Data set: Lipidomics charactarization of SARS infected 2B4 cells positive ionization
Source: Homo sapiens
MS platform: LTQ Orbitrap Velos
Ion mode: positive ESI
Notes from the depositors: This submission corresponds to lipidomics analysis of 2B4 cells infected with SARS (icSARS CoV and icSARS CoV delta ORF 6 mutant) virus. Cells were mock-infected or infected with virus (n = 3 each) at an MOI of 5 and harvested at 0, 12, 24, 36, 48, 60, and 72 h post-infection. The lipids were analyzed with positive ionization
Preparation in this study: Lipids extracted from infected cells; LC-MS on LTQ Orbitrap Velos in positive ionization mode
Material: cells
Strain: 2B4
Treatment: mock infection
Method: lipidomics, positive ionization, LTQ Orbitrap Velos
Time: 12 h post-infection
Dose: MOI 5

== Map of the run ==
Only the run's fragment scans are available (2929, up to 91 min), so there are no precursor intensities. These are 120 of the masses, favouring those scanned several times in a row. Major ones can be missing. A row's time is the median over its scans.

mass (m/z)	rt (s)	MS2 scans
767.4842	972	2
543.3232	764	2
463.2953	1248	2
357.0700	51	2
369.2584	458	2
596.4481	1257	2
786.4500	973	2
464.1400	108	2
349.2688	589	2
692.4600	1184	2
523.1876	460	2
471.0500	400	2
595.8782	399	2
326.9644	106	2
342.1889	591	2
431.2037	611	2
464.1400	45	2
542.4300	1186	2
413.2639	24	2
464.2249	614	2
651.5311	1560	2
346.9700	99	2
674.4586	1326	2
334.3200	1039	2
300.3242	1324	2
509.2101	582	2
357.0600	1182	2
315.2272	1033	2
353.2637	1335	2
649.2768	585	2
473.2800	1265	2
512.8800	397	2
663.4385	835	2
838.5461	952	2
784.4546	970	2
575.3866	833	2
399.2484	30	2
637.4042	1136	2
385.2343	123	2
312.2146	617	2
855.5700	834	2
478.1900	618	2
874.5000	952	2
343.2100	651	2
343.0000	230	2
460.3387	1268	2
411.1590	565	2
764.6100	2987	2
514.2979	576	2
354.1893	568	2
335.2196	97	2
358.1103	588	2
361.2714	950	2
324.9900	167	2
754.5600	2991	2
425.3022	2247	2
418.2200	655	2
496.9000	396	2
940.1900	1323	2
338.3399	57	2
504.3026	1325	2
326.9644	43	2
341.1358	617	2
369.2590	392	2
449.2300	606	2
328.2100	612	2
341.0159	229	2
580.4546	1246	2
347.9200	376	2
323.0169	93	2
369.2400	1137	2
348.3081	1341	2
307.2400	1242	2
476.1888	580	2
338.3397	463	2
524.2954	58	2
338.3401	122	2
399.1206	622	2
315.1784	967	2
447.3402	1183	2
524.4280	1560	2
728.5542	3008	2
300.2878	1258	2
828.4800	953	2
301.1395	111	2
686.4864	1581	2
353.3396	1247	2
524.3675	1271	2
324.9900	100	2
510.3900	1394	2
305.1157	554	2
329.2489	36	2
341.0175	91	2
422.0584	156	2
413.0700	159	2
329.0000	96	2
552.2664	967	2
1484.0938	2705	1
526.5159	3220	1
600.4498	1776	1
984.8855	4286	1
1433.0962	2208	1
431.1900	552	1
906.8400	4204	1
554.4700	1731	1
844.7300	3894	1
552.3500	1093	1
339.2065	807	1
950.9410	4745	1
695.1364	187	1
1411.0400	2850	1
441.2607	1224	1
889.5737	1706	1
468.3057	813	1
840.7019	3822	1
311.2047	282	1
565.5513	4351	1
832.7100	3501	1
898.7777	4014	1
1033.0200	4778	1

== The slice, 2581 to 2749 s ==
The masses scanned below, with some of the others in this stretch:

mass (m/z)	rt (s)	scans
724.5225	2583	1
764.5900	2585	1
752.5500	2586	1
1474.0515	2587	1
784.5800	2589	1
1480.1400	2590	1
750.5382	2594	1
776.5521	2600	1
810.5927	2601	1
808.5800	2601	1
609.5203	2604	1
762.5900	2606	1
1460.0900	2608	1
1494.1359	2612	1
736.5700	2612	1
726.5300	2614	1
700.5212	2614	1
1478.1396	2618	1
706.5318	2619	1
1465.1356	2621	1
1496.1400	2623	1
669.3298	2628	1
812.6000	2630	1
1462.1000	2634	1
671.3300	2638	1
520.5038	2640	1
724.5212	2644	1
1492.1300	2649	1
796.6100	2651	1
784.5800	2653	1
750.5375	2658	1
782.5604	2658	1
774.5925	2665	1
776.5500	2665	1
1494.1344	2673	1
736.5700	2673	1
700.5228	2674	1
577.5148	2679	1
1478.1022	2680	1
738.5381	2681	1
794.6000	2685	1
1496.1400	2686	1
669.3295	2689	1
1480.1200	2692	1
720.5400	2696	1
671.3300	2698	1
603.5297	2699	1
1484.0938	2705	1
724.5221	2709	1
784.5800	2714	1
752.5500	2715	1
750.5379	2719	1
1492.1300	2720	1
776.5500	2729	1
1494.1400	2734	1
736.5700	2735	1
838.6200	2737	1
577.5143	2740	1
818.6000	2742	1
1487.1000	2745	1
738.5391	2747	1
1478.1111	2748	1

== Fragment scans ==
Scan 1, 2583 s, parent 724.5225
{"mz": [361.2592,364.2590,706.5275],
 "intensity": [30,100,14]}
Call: The ion is C41H75NO7P+. Confidence 0.93. Class: Glycerophospholipids.

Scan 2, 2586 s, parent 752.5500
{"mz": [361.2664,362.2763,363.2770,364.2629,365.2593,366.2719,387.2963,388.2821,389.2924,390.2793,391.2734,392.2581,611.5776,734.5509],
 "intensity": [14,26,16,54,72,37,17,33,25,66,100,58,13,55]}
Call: Ranked ion formulas (unconfirmed): C43H79NO7P+ 0.19.

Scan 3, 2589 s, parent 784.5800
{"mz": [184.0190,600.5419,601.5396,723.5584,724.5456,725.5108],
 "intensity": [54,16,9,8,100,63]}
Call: A weak lead: PC 36:3, C44H82NO8P, [M+H]+. This scan alone may not settle the call. Confidence 0.66.
Peak assignments:
  725.5108: C41H74O8P+ (loss of C3H9N)

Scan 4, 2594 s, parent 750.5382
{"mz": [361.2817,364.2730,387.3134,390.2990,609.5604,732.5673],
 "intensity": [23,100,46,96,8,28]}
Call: Best ion formula, uncertain: C43H77NO7P+. This scan alone may not settle the call. Confidence 0.69.
Peak assignments:
  390.2990: C24H40NO3+
  609.5604: C42H73O2+

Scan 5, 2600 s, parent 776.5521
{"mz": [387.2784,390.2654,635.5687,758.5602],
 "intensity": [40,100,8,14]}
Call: Best ion formula, uncertain: C45H79NO7P+. Confidence 0.90. Class: Glycerophospholipids. This scan alone may not settle the call.
Peak assignments:
  390.2654: C23H36NO4+

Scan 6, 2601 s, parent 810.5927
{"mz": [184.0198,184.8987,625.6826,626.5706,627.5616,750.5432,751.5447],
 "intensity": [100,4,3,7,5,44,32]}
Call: Best ion formula, uncertain: C46H85NO8P+. This scan alone may not settle the call.

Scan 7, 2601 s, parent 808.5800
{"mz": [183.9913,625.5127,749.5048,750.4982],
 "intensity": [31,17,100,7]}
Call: A weak lead: PC 36:2, C44H84NO8P, [M+Na]+. Confidence 0.67.
Peak assignments:
  749.5048: C41H75NaO8P+ (loss of C3H9N)
  750.4982: C40H74NNaO8P+ (loss of C4H10)

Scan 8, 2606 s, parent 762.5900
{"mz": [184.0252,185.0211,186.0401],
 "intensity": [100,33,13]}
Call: A weak lead: PC 34:0, C42H84NO8P, [M+H]+. This scan alone may not settle the call. Confidence 0.60.
Peak assignments:
  184.0252: C7H6NO5+
  186.0401: C7H8NO5+

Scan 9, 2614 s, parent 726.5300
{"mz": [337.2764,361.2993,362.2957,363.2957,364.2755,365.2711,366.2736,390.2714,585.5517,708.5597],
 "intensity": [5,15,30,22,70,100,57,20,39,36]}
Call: Best ion formula, uncertain: C41H75NO7P+. What was isolated is the M+2 isotope of that ion. Confidence 0.53.

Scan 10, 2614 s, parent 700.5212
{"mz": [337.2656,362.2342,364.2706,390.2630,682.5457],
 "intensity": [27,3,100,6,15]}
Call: Best ion formula, uncertain: C39H75NO7P+. This scan alone may not settle the call.

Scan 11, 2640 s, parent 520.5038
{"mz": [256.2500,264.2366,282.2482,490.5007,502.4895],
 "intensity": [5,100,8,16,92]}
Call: Best ion formula, uncertain: C34H66NO2+. This scan alone may not settle the call.

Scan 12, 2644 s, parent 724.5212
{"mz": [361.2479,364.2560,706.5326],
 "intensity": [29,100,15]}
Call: Best ion formula, uncertain: C41H75NO7P+. Confidence 0.84. Class: Glycerophospholipids. This scan alone may not settle the call.
Peak assignments:
  364.2560: C18H39NO4P+

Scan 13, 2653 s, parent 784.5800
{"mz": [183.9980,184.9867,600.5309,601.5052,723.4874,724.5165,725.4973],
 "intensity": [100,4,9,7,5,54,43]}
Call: Likely formula C44H82NO8P ([M+H]+, ion C44H83NO8P+). This scan alone may not settle the call. Confidence 0.76.
Peak assignments:
  183.9980: C3H7NO6P+
  724.5165: C41H75NO7P+ (loss of C3H8O)

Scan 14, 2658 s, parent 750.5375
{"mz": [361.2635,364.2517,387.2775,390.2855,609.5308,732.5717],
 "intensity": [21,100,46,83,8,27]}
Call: The ion is C43H77NO7P+. Confidence 0.97. Class: Glycerophospholipids.
Peak assignments:
  609.5308: C38H74O3P+

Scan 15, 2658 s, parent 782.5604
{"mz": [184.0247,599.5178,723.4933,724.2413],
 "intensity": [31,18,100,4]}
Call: A weak lead: PC O-34:2;O, C42H82NO8P, [M+Na]+. This scan alone may not settle the call. Confidence 0.56.
Peak assignments:
  184.0247: C7H6NO5+
  723.4933: C39H73NaO8P+ (loss of C3H9N)

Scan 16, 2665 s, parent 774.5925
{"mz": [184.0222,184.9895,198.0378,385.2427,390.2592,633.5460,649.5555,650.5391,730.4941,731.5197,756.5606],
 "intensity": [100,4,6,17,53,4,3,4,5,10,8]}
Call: Best ion formula, uncertain: C43H85NO8P+. This scan alone may not settle the call. Confidence 0.63.
Peak assignments:
  184.0222: C7H6NO5+
  198.0378: C8H8NO5+
  633.5460: C40H73O5+

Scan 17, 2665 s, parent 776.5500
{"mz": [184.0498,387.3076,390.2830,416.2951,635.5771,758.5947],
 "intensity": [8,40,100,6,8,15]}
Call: Best ion formula, uncertain: C45H79NO7P+. This scan alone may not settle the call.

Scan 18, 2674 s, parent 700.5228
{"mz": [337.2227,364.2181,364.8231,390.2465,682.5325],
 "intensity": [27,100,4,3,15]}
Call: A weak lead: PE 34:1, C39H76NO8P, [M+H-H2O]+. This scan alone may not settle the call. Confidence 0.66.

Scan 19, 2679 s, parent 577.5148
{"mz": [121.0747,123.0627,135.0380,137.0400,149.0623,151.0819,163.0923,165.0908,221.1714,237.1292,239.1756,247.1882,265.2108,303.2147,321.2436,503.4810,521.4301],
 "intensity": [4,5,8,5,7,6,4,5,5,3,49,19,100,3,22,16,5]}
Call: The ion is C37H69O4+. This scan alone may not settle the call.

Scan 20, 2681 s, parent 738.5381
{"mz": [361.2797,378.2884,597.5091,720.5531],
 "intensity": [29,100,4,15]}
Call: Best ion formula, uncertain: C42H77NO7P+. Confidence 0.70. Class: Glycerophospholipids.

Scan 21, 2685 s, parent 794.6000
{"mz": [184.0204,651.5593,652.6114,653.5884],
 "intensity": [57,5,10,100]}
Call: Best ion formula, uncertain: C46H85NO7P+. This scan alone may not settle the call. Confidence 0.70.
Peak assignments:
  653.5884: C44H77O3+

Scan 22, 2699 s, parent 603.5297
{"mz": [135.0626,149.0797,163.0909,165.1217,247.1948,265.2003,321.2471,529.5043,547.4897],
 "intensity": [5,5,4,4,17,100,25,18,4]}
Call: Best ion formula, uncertain: C39H71O4+. This scan alone may not settle the call. Much of the strong signal is not assigned to this ion.

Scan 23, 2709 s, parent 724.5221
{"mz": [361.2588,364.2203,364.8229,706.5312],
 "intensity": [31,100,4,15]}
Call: The ion is C41H75NO7P+. Confidence 0.97. Class: Glycerophospholipids. This scan alone may not settle the call.

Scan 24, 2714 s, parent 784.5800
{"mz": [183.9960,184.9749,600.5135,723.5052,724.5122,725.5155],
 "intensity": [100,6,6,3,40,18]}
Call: Best ion formula, uncertain: C44H83NO8P+. This scan alone may not settle the call. Confidence 0.68.

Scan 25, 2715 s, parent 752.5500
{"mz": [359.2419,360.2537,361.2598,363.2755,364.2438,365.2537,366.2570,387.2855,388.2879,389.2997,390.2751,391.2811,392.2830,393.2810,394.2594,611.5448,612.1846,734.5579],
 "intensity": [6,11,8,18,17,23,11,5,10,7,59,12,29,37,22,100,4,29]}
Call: Ranked ion formulas (unconfirmed): C43H79NO7P+ 0.09.

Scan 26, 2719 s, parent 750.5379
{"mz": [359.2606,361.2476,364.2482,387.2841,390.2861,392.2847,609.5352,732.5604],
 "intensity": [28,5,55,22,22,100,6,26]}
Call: The ion is C43H77NO7P+. Confidence 0.94. Class: Glycerophospholipids.
Peak assignments:
  364.2482: C21H34NO4+
  609.5352: C38H74O3P+

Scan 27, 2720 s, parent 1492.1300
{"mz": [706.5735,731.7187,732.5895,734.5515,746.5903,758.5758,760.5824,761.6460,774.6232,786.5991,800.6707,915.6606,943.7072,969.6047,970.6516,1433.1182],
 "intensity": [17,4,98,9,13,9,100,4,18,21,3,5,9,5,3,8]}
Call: Best ion formula, uncertain: C82H161N2O16P2+. This ion alone may not settle the call. Much of the strong signal is not assigned to this ion.

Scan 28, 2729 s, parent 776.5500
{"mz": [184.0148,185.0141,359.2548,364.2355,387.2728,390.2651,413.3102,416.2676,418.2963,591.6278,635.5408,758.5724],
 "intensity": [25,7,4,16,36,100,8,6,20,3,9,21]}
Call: Best ion formula, uncertain: C45H79NO7P+. This scan alone may not settle the call. Confidence 0.75.
Peak assignments:
  184.0148: C7H7NO3P+
  359.2548: C23H35O3+
  390.2651: C23H36NO4+
  418.2963: C25H40NO4+
  635.5408: C43H71O3+

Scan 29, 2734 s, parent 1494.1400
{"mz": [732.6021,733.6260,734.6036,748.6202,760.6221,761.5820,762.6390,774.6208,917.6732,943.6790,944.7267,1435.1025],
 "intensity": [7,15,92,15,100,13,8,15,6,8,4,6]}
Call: Best ion formula, uncertain: C80H164N2NaO16P2+. This ion alone may not settle the call. Much of the strong signal is not assigned to this ion.

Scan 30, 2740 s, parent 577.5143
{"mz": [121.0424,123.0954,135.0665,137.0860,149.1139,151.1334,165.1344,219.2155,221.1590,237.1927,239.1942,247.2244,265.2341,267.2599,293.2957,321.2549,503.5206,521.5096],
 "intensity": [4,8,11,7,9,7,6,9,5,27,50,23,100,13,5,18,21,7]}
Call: Best ion formula, uncertain: C37H69O4+. This scan alone may not settle the call.

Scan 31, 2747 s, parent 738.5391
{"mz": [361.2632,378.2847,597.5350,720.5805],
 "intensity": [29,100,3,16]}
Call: Best ion formula, uncertain: C42H77NO7P+. This scan alone may not settle the call.

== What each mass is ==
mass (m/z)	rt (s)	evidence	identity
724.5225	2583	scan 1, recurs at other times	C41H75NO7P+ (perhaps background, or a peak's tail)
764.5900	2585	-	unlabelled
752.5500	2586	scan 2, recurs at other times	unlabelled (perhaps background, or a peak's tail)
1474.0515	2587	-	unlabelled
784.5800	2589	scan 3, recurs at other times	tentatively PC 36:3, C44H82NO8P [M+H]+ (perhaps background, or a peak's tail)
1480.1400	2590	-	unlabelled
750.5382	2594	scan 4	tentatively C43H77NO7P+
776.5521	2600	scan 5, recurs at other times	tentatively C45H79NO7P+ (perhaps background, or a peak's tail)
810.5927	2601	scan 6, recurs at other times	tentatively C46H85NO8P+ (perhaps background, or a peak's tail)
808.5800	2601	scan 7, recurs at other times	tentatively PC 36:2, C44H84NO8P [M+Na]+ (perhaps background, or a peak's tail)
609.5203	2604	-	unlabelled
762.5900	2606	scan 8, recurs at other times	tentatively PC 34:0, C42H84NO8P [M+H]+ (perhaps background, or a peak's tail)
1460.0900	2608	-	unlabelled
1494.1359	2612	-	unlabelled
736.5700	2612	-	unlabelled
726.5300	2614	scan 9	perhaps an isotope peak of C41H75NO7P+
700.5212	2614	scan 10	tentatively C39H75NO7P+
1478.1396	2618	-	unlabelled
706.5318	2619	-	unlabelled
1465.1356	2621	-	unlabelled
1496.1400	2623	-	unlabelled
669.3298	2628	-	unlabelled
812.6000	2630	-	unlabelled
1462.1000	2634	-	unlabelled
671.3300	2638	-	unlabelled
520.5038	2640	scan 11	tentatively C34H66NO2+
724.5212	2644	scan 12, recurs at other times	tentatively C41H75NO7P+ (perhaps background, or a peak's tail)
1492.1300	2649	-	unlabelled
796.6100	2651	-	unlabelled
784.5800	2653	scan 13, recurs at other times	probably C44H82NO8P [M+H]+ (perhaps background, or a peak's tail)
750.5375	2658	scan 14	C43H77NO7P+
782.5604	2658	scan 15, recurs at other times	tentatively PC O-34:2;O, C42H82NO8P [M+Na]+ (perhaps background, or a peak's tail)
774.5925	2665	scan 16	tentatively C43H85NO8P+
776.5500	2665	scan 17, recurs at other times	tentatively C45H79NO7P+ (perhaps background, or a peak's tail)
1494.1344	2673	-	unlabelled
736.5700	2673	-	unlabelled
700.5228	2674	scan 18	tentatively PE 34:1, C39H76NO8P [M+H-H2O]+
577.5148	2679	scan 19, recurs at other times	probably C37H69O4+ (perhaps background, or a peak's tail)
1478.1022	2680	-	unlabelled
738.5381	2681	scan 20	tentatively C42H77NO7P+
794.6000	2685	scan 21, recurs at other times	tentatively C46H85NO7P+ (perhaps background, or a peak's tail)
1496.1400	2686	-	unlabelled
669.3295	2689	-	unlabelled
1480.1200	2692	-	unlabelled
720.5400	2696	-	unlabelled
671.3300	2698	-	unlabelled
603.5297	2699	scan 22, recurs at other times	tentatively C39H71O4+ (the spectrum may be mixed) (perhaps background, or a peak's tail)
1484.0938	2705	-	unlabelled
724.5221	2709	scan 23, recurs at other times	probably C41H75NO7P+ (perhaps background, or a peak's tail)
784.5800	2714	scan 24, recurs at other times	tentatively C44H83NO8P+ (perhaps background, or a peak's tail)
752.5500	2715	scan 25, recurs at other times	unlabelled (perhaps background, or a peak's tail)
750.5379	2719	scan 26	C43H77NO7P+
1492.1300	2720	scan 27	tentatively C82H161N2O16P2+ (the spectrum may be mixed)
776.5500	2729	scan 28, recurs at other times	tentatively C45H79NO7P+ (perhaps background, or a peak's tail)
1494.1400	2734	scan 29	tentatively C80H164N2NaO16P2+ (the spectrum may be mixed)
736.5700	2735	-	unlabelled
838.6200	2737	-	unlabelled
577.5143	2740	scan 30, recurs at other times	tentatively C37H69O4+ (perhaps background, or a peak's tail)
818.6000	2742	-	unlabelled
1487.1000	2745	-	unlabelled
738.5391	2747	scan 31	tentatively C42H77NO7P+
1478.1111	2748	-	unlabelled